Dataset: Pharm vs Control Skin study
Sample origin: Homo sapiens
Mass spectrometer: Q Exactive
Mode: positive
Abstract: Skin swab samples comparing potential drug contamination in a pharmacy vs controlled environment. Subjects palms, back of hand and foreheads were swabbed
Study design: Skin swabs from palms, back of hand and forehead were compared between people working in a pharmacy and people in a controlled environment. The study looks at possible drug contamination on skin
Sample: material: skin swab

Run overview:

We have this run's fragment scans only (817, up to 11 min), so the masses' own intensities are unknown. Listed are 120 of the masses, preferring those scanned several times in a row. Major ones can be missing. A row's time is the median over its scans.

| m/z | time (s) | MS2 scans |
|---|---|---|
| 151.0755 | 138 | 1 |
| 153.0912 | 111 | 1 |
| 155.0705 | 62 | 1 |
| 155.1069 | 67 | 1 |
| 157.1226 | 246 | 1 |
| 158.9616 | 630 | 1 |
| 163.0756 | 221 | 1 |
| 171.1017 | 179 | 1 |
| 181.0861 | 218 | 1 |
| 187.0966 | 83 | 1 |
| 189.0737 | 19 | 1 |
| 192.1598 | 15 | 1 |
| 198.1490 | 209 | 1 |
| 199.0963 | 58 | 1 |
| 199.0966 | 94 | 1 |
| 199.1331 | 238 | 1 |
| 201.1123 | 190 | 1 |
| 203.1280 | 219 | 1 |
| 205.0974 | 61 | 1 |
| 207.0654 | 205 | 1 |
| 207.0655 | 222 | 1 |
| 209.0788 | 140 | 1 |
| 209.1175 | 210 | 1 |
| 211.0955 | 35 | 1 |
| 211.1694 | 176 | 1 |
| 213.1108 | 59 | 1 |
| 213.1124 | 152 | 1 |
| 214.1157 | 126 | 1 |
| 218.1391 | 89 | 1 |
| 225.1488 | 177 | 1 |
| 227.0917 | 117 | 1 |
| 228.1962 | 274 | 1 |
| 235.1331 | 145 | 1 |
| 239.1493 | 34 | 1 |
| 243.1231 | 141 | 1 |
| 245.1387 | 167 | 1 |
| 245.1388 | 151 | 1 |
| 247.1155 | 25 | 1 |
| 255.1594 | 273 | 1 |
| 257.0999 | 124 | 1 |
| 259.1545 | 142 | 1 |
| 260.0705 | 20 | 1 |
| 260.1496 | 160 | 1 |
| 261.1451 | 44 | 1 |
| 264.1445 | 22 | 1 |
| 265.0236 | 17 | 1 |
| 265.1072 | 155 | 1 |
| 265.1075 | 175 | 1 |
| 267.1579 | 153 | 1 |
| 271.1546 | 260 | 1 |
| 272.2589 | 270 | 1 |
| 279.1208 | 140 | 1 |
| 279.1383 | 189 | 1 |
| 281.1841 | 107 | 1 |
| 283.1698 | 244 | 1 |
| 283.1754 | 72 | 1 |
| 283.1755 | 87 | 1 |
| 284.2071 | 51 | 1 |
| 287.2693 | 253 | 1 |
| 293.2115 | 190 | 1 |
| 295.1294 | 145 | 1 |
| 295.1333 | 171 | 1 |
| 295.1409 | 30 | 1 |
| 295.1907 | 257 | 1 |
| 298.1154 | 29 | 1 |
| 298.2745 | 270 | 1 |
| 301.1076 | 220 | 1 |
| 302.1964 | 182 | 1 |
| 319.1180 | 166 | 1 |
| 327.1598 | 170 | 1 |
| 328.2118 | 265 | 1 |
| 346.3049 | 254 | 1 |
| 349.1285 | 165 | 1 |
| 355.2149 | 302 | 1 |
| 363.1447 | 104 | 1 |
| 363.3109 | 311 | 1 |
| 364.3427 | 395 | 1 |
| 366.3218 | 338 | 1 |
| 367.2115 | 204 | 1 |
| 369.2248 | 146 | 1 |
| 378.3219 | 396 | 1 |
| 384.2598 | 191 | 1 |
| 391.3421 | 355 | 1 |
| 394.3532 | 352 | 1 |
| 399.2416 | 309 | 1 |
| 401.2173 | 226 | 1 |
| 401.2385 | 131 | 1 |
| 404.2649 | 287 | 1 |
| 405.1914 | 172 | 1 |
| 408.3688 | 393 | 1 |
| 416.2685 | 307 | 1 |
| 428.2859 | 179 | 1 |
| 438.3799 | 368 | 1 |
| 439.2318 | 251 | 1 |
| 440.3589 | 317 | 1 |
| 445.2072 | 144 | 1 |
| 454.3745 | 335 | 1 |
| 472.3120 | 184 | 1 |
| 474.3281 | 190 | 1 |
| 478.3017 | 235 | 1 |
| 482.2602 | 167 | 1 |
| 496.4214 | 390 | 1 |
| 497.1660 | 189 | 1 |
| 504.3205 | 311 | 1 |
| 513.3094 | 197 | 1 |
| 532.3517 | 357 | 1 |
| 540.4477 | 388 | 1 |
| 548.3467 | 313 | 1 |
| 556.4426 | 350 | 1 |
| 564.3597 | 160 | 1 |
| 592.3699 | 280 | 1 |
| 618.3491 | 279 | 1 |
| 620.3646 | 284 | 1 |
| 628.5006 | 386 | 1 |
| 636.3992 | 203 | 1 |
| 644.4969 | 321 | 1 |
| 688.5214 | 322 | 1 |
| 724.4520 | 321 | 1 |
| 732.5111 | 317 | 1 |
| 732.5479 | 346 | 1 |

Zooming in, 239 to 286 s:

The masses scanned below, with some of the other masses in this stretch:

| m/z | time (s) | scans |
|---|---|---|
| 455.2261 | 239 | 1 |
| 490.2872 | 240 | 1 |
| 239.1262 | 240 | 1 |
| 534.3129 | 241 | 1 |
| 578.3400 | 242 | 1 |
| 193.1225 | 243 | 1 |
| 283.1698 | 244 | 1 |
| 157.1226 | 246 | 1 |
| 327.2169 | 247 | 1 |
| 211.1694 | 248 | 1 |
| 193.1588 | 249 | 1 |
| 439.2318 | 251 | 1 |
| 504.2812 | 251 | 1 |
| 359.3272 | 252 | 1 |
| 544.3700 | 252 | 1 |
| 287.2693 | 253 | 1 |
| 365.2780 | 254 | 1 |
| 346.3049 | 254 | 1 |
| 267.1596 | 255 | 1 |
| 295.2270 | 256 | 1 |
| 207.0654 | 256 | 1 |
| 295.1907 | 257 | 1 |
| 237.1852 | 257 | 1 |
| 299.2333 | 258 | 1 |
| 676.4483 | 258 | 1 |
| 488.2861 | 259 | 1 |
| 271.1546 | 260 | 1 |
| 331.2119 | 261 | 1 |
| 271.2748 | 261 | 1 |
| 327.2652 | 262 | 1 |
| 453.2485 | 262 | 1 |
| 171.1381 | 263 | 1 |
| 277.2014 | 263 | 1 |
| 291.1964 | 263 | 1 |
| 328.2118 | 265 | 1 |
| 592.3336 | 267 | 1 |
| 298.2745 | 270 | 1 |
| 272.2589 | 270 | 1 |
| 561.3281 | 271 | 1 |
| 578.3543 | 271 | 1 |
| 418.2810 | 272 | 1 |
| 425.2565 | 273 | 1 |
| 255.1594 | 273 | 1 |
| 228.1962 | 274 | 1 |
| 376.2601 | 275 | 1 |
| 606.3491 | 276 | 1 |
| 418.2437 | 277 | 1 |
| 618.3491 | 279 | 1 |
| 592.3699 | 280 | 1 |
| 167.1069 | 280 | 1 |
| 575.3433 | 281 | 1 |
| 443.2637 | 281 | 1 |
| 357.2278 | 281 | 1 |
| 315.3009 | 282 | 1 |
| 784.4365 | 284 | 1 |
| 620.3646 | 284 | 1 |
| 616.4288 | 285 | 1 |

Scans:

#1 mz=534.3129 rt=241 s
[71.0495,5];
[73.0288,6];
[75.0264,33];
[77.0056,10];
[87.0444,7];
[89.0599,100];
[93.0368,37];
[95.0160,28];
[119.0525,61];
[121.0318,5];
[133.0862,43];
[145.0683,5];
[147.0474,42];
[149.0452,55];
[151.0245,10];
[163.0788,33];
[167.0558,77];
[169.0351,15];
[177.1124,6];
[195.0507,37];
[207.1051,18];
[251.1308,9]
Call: Fragments with one fitting formula: 149.0452 C5H9O5+, 133.0862 C6H13O3+, 89.0599 C4H9O2+, 87.0444 C4H7O2+, 73.0288 C3H5O2+, 71.0495 C4H7O+. Possible markers: 133.0862 (polyethylene glycol unit), 89.0599 (polyethylene glycol unit). No formula scored well. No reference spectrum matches.

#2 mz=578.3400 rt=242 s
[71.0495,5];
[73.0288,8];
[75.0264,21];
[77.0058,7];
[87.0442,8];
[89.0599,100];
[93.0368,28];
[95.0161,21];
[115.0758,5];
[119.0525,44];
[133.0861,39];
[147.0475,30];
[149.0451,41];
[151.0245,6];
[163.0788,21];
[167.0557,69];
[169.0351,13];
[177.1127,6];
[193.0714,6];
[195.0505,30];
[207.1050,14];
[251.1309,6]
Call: Fragments with one fitting formula: 149.0451 C5H9O5+, 133.0861 C6H13O3+, 115.0758 C6H11O2+, 89.0599 C4H9O2+, 87.0442 C4H7O2+, 73.0288 C3H5O2+, 71.0495 C4H7O+. Possible markers: 133.0861 (polyethylene glycol unit), 89.0599 (polyethylene glycol unit). No formula scored well. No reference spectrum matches.

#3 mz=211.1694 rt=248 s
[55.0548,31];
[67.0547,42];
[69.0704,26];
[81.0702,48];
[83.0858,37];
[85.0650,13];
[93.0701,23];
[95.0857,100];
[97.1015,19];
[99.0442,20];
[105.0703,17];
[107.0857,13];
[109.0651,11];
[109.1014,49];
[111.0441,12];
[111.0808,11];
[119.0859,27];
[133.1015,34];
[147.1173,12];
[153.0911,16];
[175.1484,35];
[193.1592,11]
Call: Likely the lipid FA 13:1;O (C13H24O3, [M+H-H2O]+).
Annotated peaks: m/z 55.0548 C4H7+ loss of C9H16O2 | m/z 67.0547 C5H7+ loss of C8H16O2 | m/z 69.0704 C5H9+ loss of C8H14O2 | m/z 81.0702 C6H9+ loss of C7H14O2 | m/z 83.0858 C6H11+ loss of C7H12O2 | m/z 85.0650 C5H9O+ loss of C8H14O | m/z 93.0701 C7H9+ loss of C6H14O2 | m/z 95.0857 C7H11+ loss of C6H12O2 | m/z 97.1015 C7H13+ loss of C6H10O2 | m/z 99.0442 C5H7O2+ loss of C8H16 | m/z 105.0703 C8H9+ | m/z 107.0857 C8H11+ loss of C5H12O2 | m/z 109.0651 C7H9O+ loss of C6H14O | m/z 109.1014 C8H13+ loss of C5H10O2 | m/z 111.0441 C6H7O2+ loss of C7H16 | m/z 111.0808 C7H11O+ loss of C6H12O | m/z 133.1015 C10H13+ | m/z 147.1173 C11H15+ | m/z 153.0911 C9H13O2+ loss of C4H10 | m/z 175.1484 C13H19+ loss of 2 H2O | m/z 193.1592 C13H21O+ loss of H2O

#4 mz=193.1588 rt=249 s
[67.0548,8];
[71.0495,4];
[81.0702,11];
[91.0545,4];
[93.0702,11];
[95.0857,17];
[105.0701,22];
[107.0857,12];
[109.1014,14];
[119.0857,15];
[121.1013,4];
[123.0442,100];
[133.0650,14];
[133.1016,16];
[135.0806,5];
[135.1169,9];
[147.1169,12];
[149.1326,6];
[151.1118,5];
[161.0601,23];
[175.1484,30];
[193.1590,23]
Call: Appears at about the same time as scan 3, and together they fit one molecule, C13H24O3, as [M+H-H2O]+ there and [M+H-2H2O]+ here. So this ion is probably C13H21O+.
Annotated peaks: m/z 67.0548 C5H7+ loss of C8H14O | m/z 71.0495 C4H7O+ loss of C9H14 | m/z 81.0702 C6H9+ loss of C7H12O | m/z 91.0545 C7H7+ loss of C6H14O | m/z 93.0702 C7H9+ loss of C6H12O | m/z 95.0857 C7H11+ loss of C6H10O | m/z 105.0701 C8H9+ loss of C5H12O | m/z 107.0857 C8H11+ loss of C5H10O | m/z 109.1014 C8H13+ loss of C5H8O | m/z 119.0857 C9H11+ loss of C4H10O | m/z 121.1013 C9H13+ loss of C4H8O | m/z 133.1016 C10H13+ loss of C3H8O | m/z 135.0806 C9H11O+ loss of C4H10 | m/z 135.1169 C10H15+ loss of C3H6O | m/z 147.1169 C11H15+ loss of C2H6O | m/z 149.1326 C11H17+ loss of C2H4O | m/z 151.1118 C10H15O+ loss of C3H6 | m/z 175.1484 C13H19+ loss of H2O | m/z 193.1590 C13H21O+ (precursor)

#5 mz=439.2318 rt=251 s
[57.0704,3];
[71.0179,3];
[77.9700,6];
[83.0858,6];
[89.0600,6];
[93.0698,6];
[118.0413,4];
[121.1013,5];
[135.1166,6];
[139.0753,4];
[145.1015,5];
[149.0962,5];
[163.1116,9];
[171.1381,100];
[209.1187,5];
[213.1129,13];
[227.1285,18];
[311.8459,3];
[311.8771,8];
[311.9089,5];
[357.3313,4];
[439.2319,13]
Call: Best ion formula, uncertain: C21H36NaO8+. This ion alone may not settle the call.
Annotated peaks: m/z 83.0858 C6H11+ | m/z 89.0600 C4H9O2+ | m/z 93.0698 C7H9+ | m/z 121.1013 C9H13+ | m/z 135.1166 C10H15+ | m/z 145.1015 C11H13+ | m/z 149.0962 C10H13O+ | m/z 163.1116 C11H15O+ | m/z 171.1381 C10H19O2+ | m/z 213.1129 C11H17O4+ | m/z 227.1285 C12H19O4+ | m/z 439.2319 C21H36NaO8+ (precursor)

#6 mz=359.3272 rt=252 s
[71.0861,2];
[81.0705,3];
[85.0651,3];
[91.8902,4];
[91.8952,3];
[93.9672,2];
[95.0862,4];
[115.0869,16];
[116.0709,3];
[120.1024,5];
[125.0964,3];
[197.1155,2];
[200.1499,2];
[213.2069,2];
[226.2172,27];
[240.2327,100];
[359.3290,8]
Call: Tentatively CCCCCCCCCCCC(=O)NCCC[N+](C)(C)CC(O)CO or a related isomer (C20H43N2O3, [M]+). Likely class: Fatty Acyls.
Annotated peaks: m/z 115.0869 C5H11N2O+ | m/z 120.1024 C5H14NO2+ | m/z 226.2172 C14H28NO+ loss of C6H15NO2 | m/z 240.2327 C15H30NO+ loss of C5H13NO2 | m/z 359.3290 C20H43N2O3+ (precursor)

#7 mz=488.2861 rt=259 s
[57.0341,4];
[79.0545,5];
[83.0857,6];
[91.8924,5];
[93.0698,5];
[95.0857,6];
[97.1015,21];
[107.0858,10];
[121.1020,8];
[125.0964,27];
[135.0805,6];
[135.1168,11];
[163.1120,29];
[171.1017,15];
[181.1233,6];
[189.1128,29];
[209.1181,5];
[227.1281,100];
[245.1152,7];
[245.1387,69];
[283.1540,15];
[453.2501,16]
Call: Best ion formula, uncertain: C24H42NO9+. This ion alone may not settle the call.
Annotated peaks: m/z 79.0545 C6H7+ | m/z 83.0857 C6H11+ | m/z 93.0698 C7H9+ | m/z 95.0857 C7H11+ | m/z 97.1015 C7H13+ | m/z 107.0858 C8H11+ | m/z 121.1020 C9H13+ | m/z 125.0964 C8H13O+ | m/z 135.0805 C9H11O+ | m/z 135.1168 C10H15+ | m/z 163.1120 C11H15O+ | m/z 171.1017 C9H15O3+ | m/z 181.1233 C11H17O2+ | m/z 189.1128 C9H17O4+ | m/z 209.1181 C12H17O3+ | m/z 227.1281 C12H19O4+ | m/z 245.1387 C12H21O5+ | m/z 283.1540 C15H23O5+ | m/z 453.2501 C24H37O8+ loss of H2O + NH3

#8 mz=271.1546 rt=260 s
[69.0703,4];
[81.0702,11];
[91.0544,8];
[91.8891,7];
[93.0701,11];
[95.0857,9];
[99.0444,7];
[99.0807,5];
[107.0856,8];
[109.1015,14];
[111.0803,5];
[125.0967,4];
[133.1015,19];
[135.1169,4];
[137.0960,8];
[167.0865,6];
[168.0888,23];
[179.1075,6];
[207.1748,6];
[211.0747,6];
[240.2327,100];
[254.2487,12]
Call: Ion formula C14H23O5+; adduct and structure open. This scan alone may not settle the call. Much of the strong signal is not assigned to this ion.

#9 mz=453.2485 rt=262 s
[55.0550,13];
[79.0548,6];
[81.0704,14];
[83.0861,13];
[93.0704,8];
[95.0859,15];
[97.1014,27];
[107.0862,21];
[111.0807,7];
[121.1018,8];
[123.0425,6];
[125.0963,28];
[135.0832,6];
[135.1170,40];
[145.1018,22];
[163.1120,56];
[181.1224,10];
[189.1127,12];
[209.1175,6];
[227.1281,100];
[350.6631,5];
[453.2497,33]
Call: Best ion formula, uncertain: C24H37O8+. This ion alone may not settle the call.
Annotated peaks: m/z 55.0550 C4H7+ | m/z 79.0548 C6H7+ | m/z 81.0704 C6H9+ | m/z 83.0861 C6H11+ | m/z 93.0704 C7H9+ | m/z 95.0859 C7H11+ | m/z 97.1014 C7H13+ | m/z 107.0862 C8H11+ | m/z 111.0807 C7H11O+ | m/z 121.1018 C9H13+ | m/z 125.0963 C8H13O+ | m/z 135.1170 C10H15+ | m/z 145.1018 C11H13+ | m/z 163.1120 C11H15O+ | m/z 181.1224 C11H17O2+ | m/z 189.1127 C9H17O4+ | m/z 209.1175 C12H17O3+ | m/z 227.1281 C12H19O4+ | m/z 453.2497 C24H37O8+ (precursor)

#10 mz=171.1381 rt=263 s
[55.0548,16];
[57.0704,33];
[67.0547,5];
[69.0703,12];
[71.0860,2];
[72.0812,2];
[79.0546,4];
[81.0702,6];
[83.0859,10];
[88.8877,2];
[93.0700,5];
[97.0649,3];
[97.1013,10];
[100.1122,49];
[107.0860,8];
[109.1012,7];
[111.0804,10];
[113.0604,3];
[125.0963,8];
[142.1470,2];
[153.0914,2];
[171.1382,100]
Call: C10H19O2+; most likely C10H18O2 as [M+H]+. No structure assigned.
Annotated peaks: m/z 55.0548 C4H7+ loss of C6H12O2 | m/z 57.0704 C4H9+ loss of C6H10O2 | m/z 67.0547 C5H7+ loss of C5H12O2 | m/z 69.0703 C5H9+ loss of C5H10O2 | m/z 71.0860 C5H11+ loss of C5H8O2 | m/z 79.0546 C6H7+ | m/z 81.0702 C6H9+ loss of C4H10O2 | m/z 83.0859 C6H11+ loss of C4H8O2 | m/z 93.0700 C7H9+ | m/z 97.0649 C6H9O+ loss of C4H10O | m/z 97.1013 C7H13+ loss of C3H6O2 | m/z 107.0860 C8H11+ | m/z 109.1012 C8H13+ loss of C2H6O2 | m/z 111.0804 C7H11O+ loss of C3H8O | m/z 113.0604 C6H9O2+ loss of C4H10 | m/z 125.0963 C8H13O+ loss of C2H6O | m/z 171.1382 C10H19O2+ (precursor)

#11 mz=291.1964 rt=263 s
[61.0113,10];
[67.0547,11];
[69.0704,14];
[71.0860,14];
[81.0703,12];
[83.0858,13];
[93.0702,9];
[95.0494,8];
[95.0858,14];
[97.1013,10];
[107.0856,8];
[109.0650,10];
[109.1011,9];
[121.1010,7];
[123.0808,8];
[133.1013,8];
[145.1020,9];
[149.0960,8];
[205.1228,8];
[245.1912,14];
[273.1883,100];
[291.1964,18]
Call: Best ion formula, uncertain: C18H27O3+.
Annotated peaks: m/z 67.0547 C5H7+ | m/z 69.0704 C5H9+ | m/z 71.0860 C5H11+ | m/z 81.0703 C6H9+ | m/z 83.0858 C6H11+ | m/z 93.0702 C7H9+ loss of C11H18O3 | m/z 95.0494 C6H7O+ loss of C12H20O2 | m/z 95.0858 C7H11+ loss of C11H16O3 | m/z 97.1013 C7H13+ loss of C11H14O3 | m/z 107.0856 C8H11+ loss of C10H16O3 | m/z 109.0650 C7H9O+ loss of C11H18O2 | m/z 109.1011 C8H13+ loss of C10H14O3 | m/z 121.1010 C9H13+ loss of C9H14O3 | m/z 123.0808 C8H11O+ loss of C10H16O2 | m/z 133.1013 C10H13+ loss of C8H14O3 | m/z 145.1020 C11H13+ loss of C7H14O3 | m/z 149.0960 C10H13O+ loss of C8H14O2 | m/z 205.1228 C13H17O2+ loss of C5H10O | m/z 245.1912 C17H25O+ loss of CH2O2 | m/z 291.1964 C18H27O3+ (precursor)

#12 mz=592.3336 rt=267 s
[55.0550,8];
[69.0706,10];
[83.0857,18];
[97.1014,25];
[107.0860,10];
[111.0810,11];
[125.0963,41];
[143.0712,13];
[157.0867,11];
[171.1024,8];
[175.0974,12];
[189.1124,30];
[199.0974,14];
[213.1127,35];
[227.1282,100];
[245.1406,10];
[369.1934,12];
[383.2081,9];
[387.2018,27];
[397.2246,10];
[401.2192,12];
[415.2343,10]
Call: Best ion formula, uncertain: C28H50NO12+.
Annotated peaks: m/z 55.0550 C4H7+ | m/z 69.0706 C5H9+ | m/z 83.0857 C6H11+ | m/z 97.1014 C7H13+ | m/z 107.0860 C8H11+ | m/z 111.0810 C7H11O+ | m/z 125.0963 C8H13O+ | m/z 143.0712 C7H11O3+ | m/z 157.0867 C8H13O3+ | m/z 171.1024 C9H15O3+ | m/z 175.0974 C8H15O4+ | m/z 189.1124 C9H17O4+ | m/z 199.0974 C10H15O4+ | m/z 213.1127 C11H17O4+ | m/z 227.1282 C12H19O4+ | m/z 383.2081 C20H31O7+ | m/z 387.2018 C19H31O8+ | m/z 415.2343 C21H35O8+ loss of C7H15NO4

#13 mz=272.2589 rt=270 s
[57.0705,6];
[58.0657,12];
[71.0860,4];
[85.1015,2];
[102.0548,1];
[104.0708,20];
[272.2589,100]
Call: Likely 2-(Dodecyldimethylammonio)acetate, CCCCCCCCCCCC[N+](C)(C)CC(=O)[O-] or a close isomer (C16H33NO2, [M+H]+). Likely class: Carboxylic acids and derivatives.
Annotated peaks: m/z 57.0705 C4H9+ | m/z 58.0657 C3H8N+ | m/z 71.0860 C5H11+ | m/z 85.1015 C6H13+ loss of C10H21NO2 | m/z 104.0708 C4H10NO2+ loss of C12H24 | m/z 272.2589 C16H34NO2+ (precursor)

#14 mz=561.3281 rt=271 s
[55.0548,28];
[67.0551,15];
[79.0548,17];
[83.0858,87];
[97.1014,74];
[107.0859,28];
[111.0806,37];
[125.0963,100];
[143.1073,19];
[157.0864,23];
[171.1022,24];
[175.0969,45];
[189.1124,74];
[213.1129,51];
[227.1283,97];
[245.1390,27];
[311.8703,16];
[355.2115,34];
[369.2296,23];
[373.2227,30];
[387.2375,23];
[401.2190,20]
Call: Best ion formula, uncertain: C28H49O11+.
Annotated peaks: m/z 55.0548 C4H7+ | m/z 67.0551 C5H7+ | m/z 79.0548 C6H7+ | m/z 83.0858 C6H11+ | m/z 97.1014 C7H13+ | m/z 107.0859 C8H11+ | m/z 111.0806 C7H11O+ | m/z 125.0963 C8H13O+ | m/z 143.1073 C8H15O2+ | m/z 157.0864 C8H13O3+ | m/z 171.1022 C9H15O3+ | m/z 175.0969 C8H15O4+ | m/z 189.1124 C9H17O4+ | m/z 213.1129 C11H17O4+ | m/z 227.1283 C12H19O4+ | m/z 245.1390 C12H21O5+ | m/z 355.2115 C19H31O6+ | m/z 373.2227 C19H33O7+ loss of C9H16O4 | m/z 387.2375 C20H35O7+ loss of C8H14O4

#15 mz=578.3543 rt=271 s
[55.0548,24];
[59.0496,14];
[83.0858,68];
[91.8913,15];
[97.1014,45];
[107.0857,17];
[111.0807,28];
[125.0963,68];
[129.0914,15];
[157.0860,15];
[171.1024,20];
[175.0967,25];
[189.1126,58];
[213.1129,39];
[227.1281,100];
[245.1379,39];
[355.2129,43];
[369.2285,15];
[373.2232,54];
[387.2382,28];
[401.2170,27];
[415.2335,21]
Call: Best ion formula, uncertain: C28H52NO11+.
Annotated peaks: m/z 55.0548 C4H7+ | m/z 59.0496 C3H7O+ | m/z 83.0858 C6H11+ | m/z 97.1014 C7H13+ | m/z 107.0857 C8H11+ | m/z 111.0807 C7H11O+ | m/z 125.0963 C8H13O+ | m/z 129.0914 C7H13O2+ | m/z 157.0860 C8H13O3+ | m/z 171.1024 C9H15O3+ | m/z 175.0967 C8H15O4+ | m/z 189.1126 C9H17O4+ | m/z 213.1129 C11H17O4+ | m/z 227.1281 C12H19O4+ | m/z 245.1379 C12H21O5+ | m/z 355.2129 C19H31O6+ | m/z 369.2285 C20H33O6+ | m/z 373.2232 C19H33O7+ | m/z 387.2382 C20H35O7+ loss of C8H17NO4 | m/z 401.2170 C20H33O8+ loss of C8H19NO3 | m/z 415.2335 C21H35O8+ loss of C7H17NO3

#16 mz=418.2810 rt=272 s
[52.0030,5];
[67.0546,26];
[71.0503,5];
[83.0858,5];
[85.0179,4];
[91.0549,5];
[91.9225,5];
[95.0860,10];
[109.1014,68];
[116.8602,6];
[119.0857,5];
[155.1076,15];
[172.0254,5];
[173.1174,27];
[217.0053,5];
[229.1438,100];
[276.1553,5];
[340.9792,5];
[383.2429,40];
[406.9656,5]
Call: Best ion formula, uncertain: C21H40NO7+.
Annotated peaks: m/z 67.0546 C5H7+ | m/z 83.0858 C6H11+ | m/z 91.0549 C7H7+ | m/z 95.0860 C7H11+ | m/z 109.1014 C8H13+ | m/z 119.0857 C9H11+ | m/z 155.1076 C9H15O2+ | m/z 173.1174 C9H17O3+ | m/z 229.1438 C12H21O4+ loss of C9H19NO3 | m/z 383.2429 C21H35O6+ loss of H2O + NH3

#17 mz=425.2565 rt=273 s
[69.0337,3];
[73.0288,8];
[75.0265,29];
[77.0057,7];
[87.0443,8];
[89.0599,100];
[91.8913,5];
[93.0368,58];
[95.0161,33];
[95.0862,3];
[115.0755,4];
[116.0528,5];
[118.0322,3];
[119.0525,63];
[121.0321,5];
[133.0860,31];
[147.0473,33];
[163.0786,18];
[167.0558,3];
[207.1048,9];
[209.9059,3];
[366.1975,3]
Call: Ranked ion formulas (unconfirmed): C20H41O7S+ 0.51. If right, neutral C20H40O7S, [M+H]+. Under C20H41O7S+: fragment formulas: 207.1048 C9H19O3S+, 163.0786 C7H15O2S+, 147.0473 C6H11O2S+, 133.0860 C6H13O3+, 121.0321 C4H9O2S+, 119.0525 C5H11OS+, 115.0755 C6H11O2+, 95.0161 C2H7O2S+, 93.0368 C3H9OS+, 89.0599 C4H9O2+, 87.0443 C4H7O2+, 77.0057 C2H5OS+, 75.0265 C3H7S+, 73.0288 C3H5O2+. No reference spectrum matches.

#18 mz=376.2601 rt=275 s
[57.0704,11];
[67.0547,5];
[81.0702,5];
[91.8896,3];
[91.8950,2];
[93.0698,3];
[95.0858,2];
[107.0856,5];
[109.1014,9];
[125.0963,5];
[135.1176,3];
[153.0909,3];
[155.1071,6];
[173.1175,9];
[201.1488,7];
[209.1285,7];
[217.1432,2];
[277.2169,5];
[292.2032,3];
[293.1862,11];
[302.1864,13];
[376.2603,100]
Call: C21H34N3O3+; most likely C21H33N3O3 as [M+H]+. No structure assigned.
Chance of each structure for C21H33N3O3 [M+H]+: CC(C)(C)C(=O)Nc1cc(NC(=O)C(C)(C)C)cc(NC(=O)C(C)(C)C)c1, p=43% | CC(C)(C)C(=O)Nc1ccc(NC(=O)C(C)(C)C)c(NC(=O)C(C)(C)C)c1, p=3% | N-[3,5-bis(2-methylbutanoylamino)phenyl]-2-methylbutanamide, CCC(C)C(=O)Nc1cc(NC(=O)C(C)CC)cc(NC(=O)C(C)CC)c1, p=3% | none of these, p=51%
Annotated peaks: m/z 57.0704 C4H9+ | m/z 67.0547 C5H7+ | m/z 81.0702 C6H9+ | m/z 93.0698 C7H9+ | m/z 95.0858 C7H11+ | m/z 107.0856 C8H11+ | m/z 109.1014 C8H13+ | m/z 125.0963 C8H13O+ | m/z 135.1176 C10H15+ | m/z 153.0909 C9H13O2+ | m/z 155.1071 C9H15O2+ | m/z 173.1175 C9H17O3+ | m/z 201.1488 C11H21O3+ loss of C10H13N3 | m/z 209.1285 C11H17N2O2+ loss of C10H17NO | m/z 277.2169 C18H29O2+ loss of C3H5N3O | m/z 292.2032 C16H26N3O2+ loss of C5H8O | m/z 293.1862 C16H25N2O3+ loss of C5H9N | m/z 302.1864 C17H24N3O2+ loss of C4H10O | m/z 376.2603 C21H34N3O3+ (precursor)

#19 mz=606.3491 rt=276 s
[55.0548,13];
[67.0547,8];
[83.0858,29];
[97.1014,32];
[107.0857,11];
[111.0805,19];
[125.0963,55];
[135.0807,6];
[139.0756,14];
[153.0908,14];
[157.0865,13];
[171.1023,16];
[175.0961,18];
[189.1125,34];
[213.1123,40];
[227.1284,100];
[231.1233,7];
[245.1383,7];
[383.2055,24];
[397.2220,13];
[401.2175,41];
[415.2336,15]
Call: Best ion formula, uncertain: C29H52NO12+.
Annotated peaks: m/z 55.0548 C4H7+ | m/z 67.0547 C5H7+ | m/z 83.0858 C6H11+ | m/z 97.1014 C7H13+ | m/z 107.0857 C8H11+ | m/z 111.0805 C7H11O+ | m/z 125.0963 C8H13O+ | m/z 135.0807 C9H11O+ | m/z 139.0756 C8H11O2+ | m/z 153.0908 C9H13O2+ | m/z 157.0865 C8H13O3+ | m/z 171.1023 C9H15O3+ | m/z 175.0961 C8H15O4+ | m/z 189.1125 C9H17O4+ | m/z 213.1123 C11H17O4+ | m/z 227.1284 C12H19O4+ | m/z 231.1233 C11H19O5+ | m/z 245.1383 C12H21O5+ | m/z 397.2220 C21H33O7+ | m/z 401.2175 C20H33O8+ | m/z 415.2336 C21H35O8+ loss of C8H17NO4

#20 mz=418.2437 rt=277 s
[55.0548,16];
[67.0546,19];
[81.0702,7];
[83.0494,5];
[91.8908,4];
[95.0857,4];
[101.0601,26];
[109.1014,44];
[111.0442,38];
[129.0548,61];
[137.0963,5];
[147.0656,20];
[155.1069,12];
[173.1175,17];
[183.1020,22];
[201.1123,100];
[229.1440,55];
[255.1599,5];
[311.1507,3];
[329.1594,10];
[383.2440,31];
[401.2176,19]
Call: Best ion formula, uncertain: C20H36NO8+. This ion alone may not settle the call.
Annotated peaks: m/z 55.0548 C4H7+ | m/z 67.0546 C5H7+ | m/z 81.0702 C6H9+ | m/z 83.0494 C5H7O+ | m/z 95.0857 C7H11+ | m/z 101.0601 C5H9O2+ | m/z 109.1014 C8H13+ | m/z 111.0442 C6H7O2+ | m/z 129.0548 C6H9O3+ | m/z 137.0963 C9H13O+ | m/z 147.0656 C6H11O4+ | m/z 155.1069 C9H15O2+ | m/z 173.1175 C9H17O3+ | m/z 183.1020 C10H15O3+ | m/z 201.1123 C10H17O4+ | m/z 229.1440 C12H21O4+ loss of C8H15NO4 | m/z 255.1599 C14H23O4+ loss of C6H13NO4 | m/z 329.1594 C16H25O7+ loss of C4H11NO | m/z 401.2176 C20H33O8+ loss of NH3

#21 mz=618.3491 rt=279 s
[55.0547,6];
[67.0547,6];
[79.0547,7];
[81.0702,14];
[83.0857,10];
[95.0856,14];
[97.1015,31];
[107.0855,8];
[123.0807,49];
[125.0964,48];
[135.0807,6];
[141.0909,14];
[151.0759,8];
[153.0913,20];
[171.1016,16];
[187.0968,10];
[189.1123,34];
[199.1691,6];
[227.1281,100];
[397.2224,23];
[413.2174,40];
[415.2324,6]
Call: Best ion formula, uncertain: C30H52NO12+. This ion alone may not settle the call.
Annotated peaks: m/z 55.0547 C4H7+ | m/z 67.0547 C5H7+ | m/z 79.0547 C6H7+ | m/z 81.0702 C6H9+ | m/z 83.0857 C6H11+ | m/z 95.0856 C7H11+ | m/z 97.1015 C7H13+ | m/z 107.0855 C8H11+ | m/z 123.0807 C8H11O+ | m/z 125.0964 C8H13O+ | m/z 135.0807 C9H11O+ | m/z 141.0909 C8H13O2+ | m/z 151.0759 C9H11O2+ | m/z 153.0913 C9H13O2+ | m/z 171.1016 C9H15O3+ | m/z 187.0968 C9H15O4+ | m/z 189.1123 C9H17O4+ | m/z 199.1691 C12H23O2+ | m/z 227.1281 C12H19O4+ | m/z 397.2224 C21H33O7+ | m/z 413.2174 C21H33O8+ | m/z 415.2324 C21H35O8+

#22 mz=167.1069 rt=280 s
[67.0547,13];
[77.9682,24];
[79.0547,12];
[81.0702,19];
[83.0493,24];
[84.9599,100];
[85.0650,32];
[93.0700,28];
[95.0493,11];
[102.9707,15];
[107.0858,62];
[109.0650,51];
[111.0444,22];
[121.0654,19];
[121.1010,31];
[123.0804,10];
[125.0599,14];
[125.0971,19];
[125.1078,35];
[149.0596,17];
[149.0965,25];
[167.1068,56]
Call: Ion formula C10H15O2+; adduct and structure open.
Annotated peaks: m/z 67.0547 C5H7+ loss of C5H8O2 | m/z 79.0547 C6H7+ loss of C4H8O2 | m/z 81.0702 C6H9+ loss of C4H6O2 | m/z 83.0493 C5H7O+ loss of C5H8O | m/z 85.0650 C5H9O+ loss of C5H6O | m/z 93.0700 C7H9+ loss of C3H6O2 | m/z 95.0493 C6H7O+ loss of C4H8O | m/z 107.0858 C8H11+ loss of C2H4O2 | m/z 109.0650 C7H9O+ loss of C3H6O | m/z 111.0444 C6H7O2+ loss of C4H8 | m/z 121.0654 C8H9O+ loss of C2H6O | m/z 121.1010 C9H13+ loss of CH2O2 | m/z 123.0804 C8H11O+ loss of C2H4O | m/z 125.0599 C7H9O2+ loss of C3H6 | m/z 125.0971 C8H13O+ loss of C2H2O | m/z 149.0965 C10H13O+ loss of H2O | m/z 167.1068 C10H15O2+ (precursor)

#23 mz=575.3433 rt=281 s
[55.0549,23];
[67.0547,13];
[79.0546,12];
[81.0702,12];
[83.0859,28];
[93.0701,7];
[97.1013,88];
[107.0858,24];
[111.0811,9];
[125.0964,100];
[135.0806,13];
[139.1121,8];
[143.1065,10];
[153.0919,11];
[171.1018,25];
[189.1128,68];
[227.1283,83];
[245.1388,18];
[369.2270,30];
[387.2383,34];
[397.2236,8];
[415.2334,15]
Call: Best ion formula, uncertain: C29H51O11+.
Annotated peaks: m/z 55.0549 C4H7+ | m/z 67.0547 C5H7+ | m/z 79.0546 C6H7+ | m/z 81.0702 C6H9+ | m/z 83.0859 C6H11+ | m/z 93.0701 C7H9+ | m/z 97.1013 C7H13+ | m/z 107.0858 C8H11+ | m/z 111.0811 C7H11O+ | m/z 125.0964 C8H13O+ | m/z 135.0806 C9H11O+ | m/z 139.1121 C9H15O+ | m/z 143.1065 C8H15O2+ | m/z 153.0919 C9H13O2+ | m/z 171.1018 C9H15O3+ | m/z 189.1128 C9H17O4+ | m/z 227.1283 C12H19O4+ | m/z 245.1388 C12H21O5+ | m/z 369.2270 C20H33O6+ | m/z 387.2383 C20H35O7+ loss of C9H16O4 | m/z 397.2236 C21H33O7+ loss of C8H18O4 | m/z 415.2334 C21H35O8+ loss of C8H16O3

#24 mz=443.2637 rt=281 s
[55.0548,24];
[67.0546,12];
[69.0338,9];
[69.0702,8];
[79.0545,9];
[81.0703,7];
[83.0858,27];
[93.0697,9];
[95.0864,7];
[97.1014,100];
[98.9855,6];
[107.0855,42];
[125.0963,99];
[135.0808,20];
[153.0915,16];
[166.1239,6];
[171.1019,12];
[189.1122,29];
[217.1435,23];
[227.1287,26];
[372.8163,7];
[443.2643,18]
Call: Best ion formula, uncertain: C23H39O8+.
Annotated peaks: m/z 55.0548 C4H7+ | m/z 67.0546 C5H7+ | m/z 69.0338 C4H5O+ | m/z 69.0702 C5H9+ | m/z 79.0545 C6H7+ | m/z 81.0703 C6H9+ | m/z 83.0858 C6H11+ | m/z 93.0697 C7H9+ | m/z 95.0864 C7H11+ | m/z 97.1014 C7H13+ | m/z 107.0855 C8H11+ | m/z 125.0963 C8H13O+ | m/z 135.0808 C9H11O+ | m/z 153.0915 C9H13O2+ | m/z 171.1019 C9H15O3+ | m/z 189.1122 C9H17O4+ | m/z 217.1435 C11H21O4+ | m/z 227.1287 C12H19O4+ | m/z 443.2643 C23H39O8+ (precursor)

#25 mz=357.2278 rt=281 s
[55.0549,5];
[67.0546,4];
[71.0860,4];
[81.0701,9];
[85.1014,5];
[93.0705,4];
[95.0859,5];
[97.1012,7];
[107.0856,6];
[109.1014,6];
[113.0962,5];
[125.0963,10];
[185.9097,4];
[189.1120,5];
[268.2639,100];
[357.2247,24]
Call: Best ion formula, uncertain: C19H33O6+. This spectrum alone may not be enough to confirm it. Much of the strong signal is not assigned to this ion.

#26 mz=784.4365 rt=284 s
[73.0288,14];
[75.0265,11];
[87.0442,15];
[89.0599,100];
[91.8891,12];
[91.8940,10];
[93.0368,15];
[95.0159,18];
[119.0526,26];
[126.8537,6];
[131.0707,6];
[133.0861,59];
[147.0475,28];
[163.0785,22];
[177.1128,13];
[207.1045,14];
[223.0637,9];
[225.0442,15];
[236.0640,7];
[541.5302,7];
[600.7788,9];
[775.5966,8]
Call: Fragments with one fitting formula: 133.0861 C6H13O3+, 131.0707 C6H11O3+, 89.0599 C4H9O2+, 87.0442 C4H7O2+, 73.0288 C3H5O2+. Possible markers: 133.0861 (polyethylene glycol unit), 89.0599 (polyethylene glycol unit). No formula scored well. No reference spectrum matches.

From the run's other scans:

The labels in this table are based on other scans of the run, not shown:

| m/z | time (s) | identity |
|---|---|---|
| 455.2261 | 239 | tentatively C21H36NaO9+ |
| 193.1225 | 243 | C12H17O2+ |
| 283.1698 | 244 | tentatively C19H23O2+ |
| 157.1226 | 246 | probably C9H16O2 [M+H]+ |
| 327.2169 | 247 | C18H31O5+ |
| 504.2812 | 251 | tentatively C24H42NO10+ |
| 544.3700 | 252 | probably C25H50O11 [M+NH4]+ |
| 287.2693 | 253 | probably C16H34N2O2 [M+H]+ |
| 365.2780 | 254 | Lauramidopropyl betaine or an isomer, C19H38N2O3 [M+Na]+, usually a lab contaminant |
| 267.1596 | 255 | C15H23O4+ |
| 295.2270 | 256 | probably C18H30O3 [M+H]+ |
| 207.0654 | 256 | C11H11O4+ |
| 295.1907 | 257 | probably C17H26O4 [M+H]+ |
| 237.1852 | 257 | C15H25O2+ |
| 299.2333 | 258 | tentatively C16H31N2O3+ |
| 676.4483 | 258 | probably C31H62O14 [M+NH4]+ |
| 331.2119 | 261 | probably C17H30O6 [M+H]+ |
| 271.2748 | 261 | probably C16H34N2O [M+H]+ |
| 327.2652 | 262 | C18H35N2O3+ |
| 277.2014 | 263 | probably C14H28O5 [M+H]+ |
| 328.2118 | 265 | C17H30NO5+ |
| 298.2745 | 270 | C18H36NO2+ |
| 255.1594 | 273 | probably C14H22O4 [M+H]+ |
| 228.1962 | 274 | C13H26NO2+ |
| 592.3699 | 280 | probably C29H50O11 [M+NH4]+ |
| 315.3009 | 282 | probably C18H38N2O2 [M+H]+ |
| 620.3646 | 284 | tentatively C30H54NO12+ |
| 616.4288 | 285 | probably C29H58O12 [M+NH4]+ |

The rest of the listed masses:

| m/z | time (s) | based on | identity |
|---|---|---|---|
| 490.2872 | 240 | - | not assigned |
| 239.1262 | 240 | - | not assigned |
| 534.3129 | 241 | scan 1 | not assigned |
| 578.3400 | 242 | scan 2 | not assigned |
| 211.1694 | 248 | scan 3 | likely FA 13:1;O, C13H24O3 [M+H-H2O]+ |
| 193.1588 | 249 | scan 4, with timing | probably [M+H-2H2O]+ of the molecule that gives 211.1694 (likely FA 13:1;O) |
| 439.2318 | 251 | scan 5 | tentatively C21H36NaO8+ |
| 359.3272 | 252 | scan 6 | tentatively CCCCCCCCCCCC(=O)NCCC[N+](C)(C)CC(O)CO or an isomer, C20H43N2O3 [M]+, usually a lab contaminant |
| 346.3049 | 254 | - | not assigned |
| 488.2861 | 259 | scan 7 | tentatively C24H42NO9+ |
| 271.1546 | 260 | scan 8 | probably C14H23O5+ (the spectrum may be mixed) |
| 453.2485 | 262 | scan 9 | tentatively C24H37O8+ |
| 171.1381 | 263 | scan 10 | probably C10H18O2 [M+H]+ |
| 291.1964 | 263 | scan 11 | tentatively C18H27O3+ |
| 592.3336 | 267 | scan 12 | tentatively C28H50NO12+ |
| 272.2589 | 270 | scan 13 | likely 2-(Dodecyldimethylammonio)acetate or an isomer, C16H33NO2 [M+H]+, usually a lab contaminant |
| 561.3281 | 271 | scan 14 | tentatively C28H49O11+ |
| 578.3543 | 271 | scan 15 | tentatively C28H52NO11+ |
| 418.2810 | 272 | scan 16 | tentatively C21H40NO7+ |
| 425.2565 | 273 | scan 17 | not assigned |
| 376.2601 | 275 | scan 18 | probably C21H33N3O3 [M+H]+ |
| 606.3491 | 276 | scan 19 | tentatively C29H52NO12+ |
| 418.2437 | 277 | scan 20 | tentatively C20H36NO8+ |
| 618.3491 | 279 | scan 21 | tentatively C30H52NO12+ |
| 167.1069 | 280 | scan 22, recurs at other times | C10H15O2+ (perhaps background, or a peak's tail) |
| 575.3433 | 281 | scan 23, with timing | probably [M+H]+ of the molecule that gives 592.3699 (C29H50O11) |
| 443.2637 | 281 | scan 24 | tentatively C23H39O8+ |
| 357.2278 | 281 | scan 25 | tentatively C19H33O6+ (the spectrum may be mixed) |
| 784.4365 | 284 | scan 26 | not assigned |

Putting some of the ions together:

- At 248 s, 2 masses probably come from one molecule, likely FA 13:1;O (C13H24O3): 211.1694 [M+H-H2O]+ and 193.1588 [M+H-2H2O]+.
- At 280 s, 2 masses probably come from one molecule, C29H50O11: 592.3699 [M+NH4]+ and 575.3433 [M+H]+.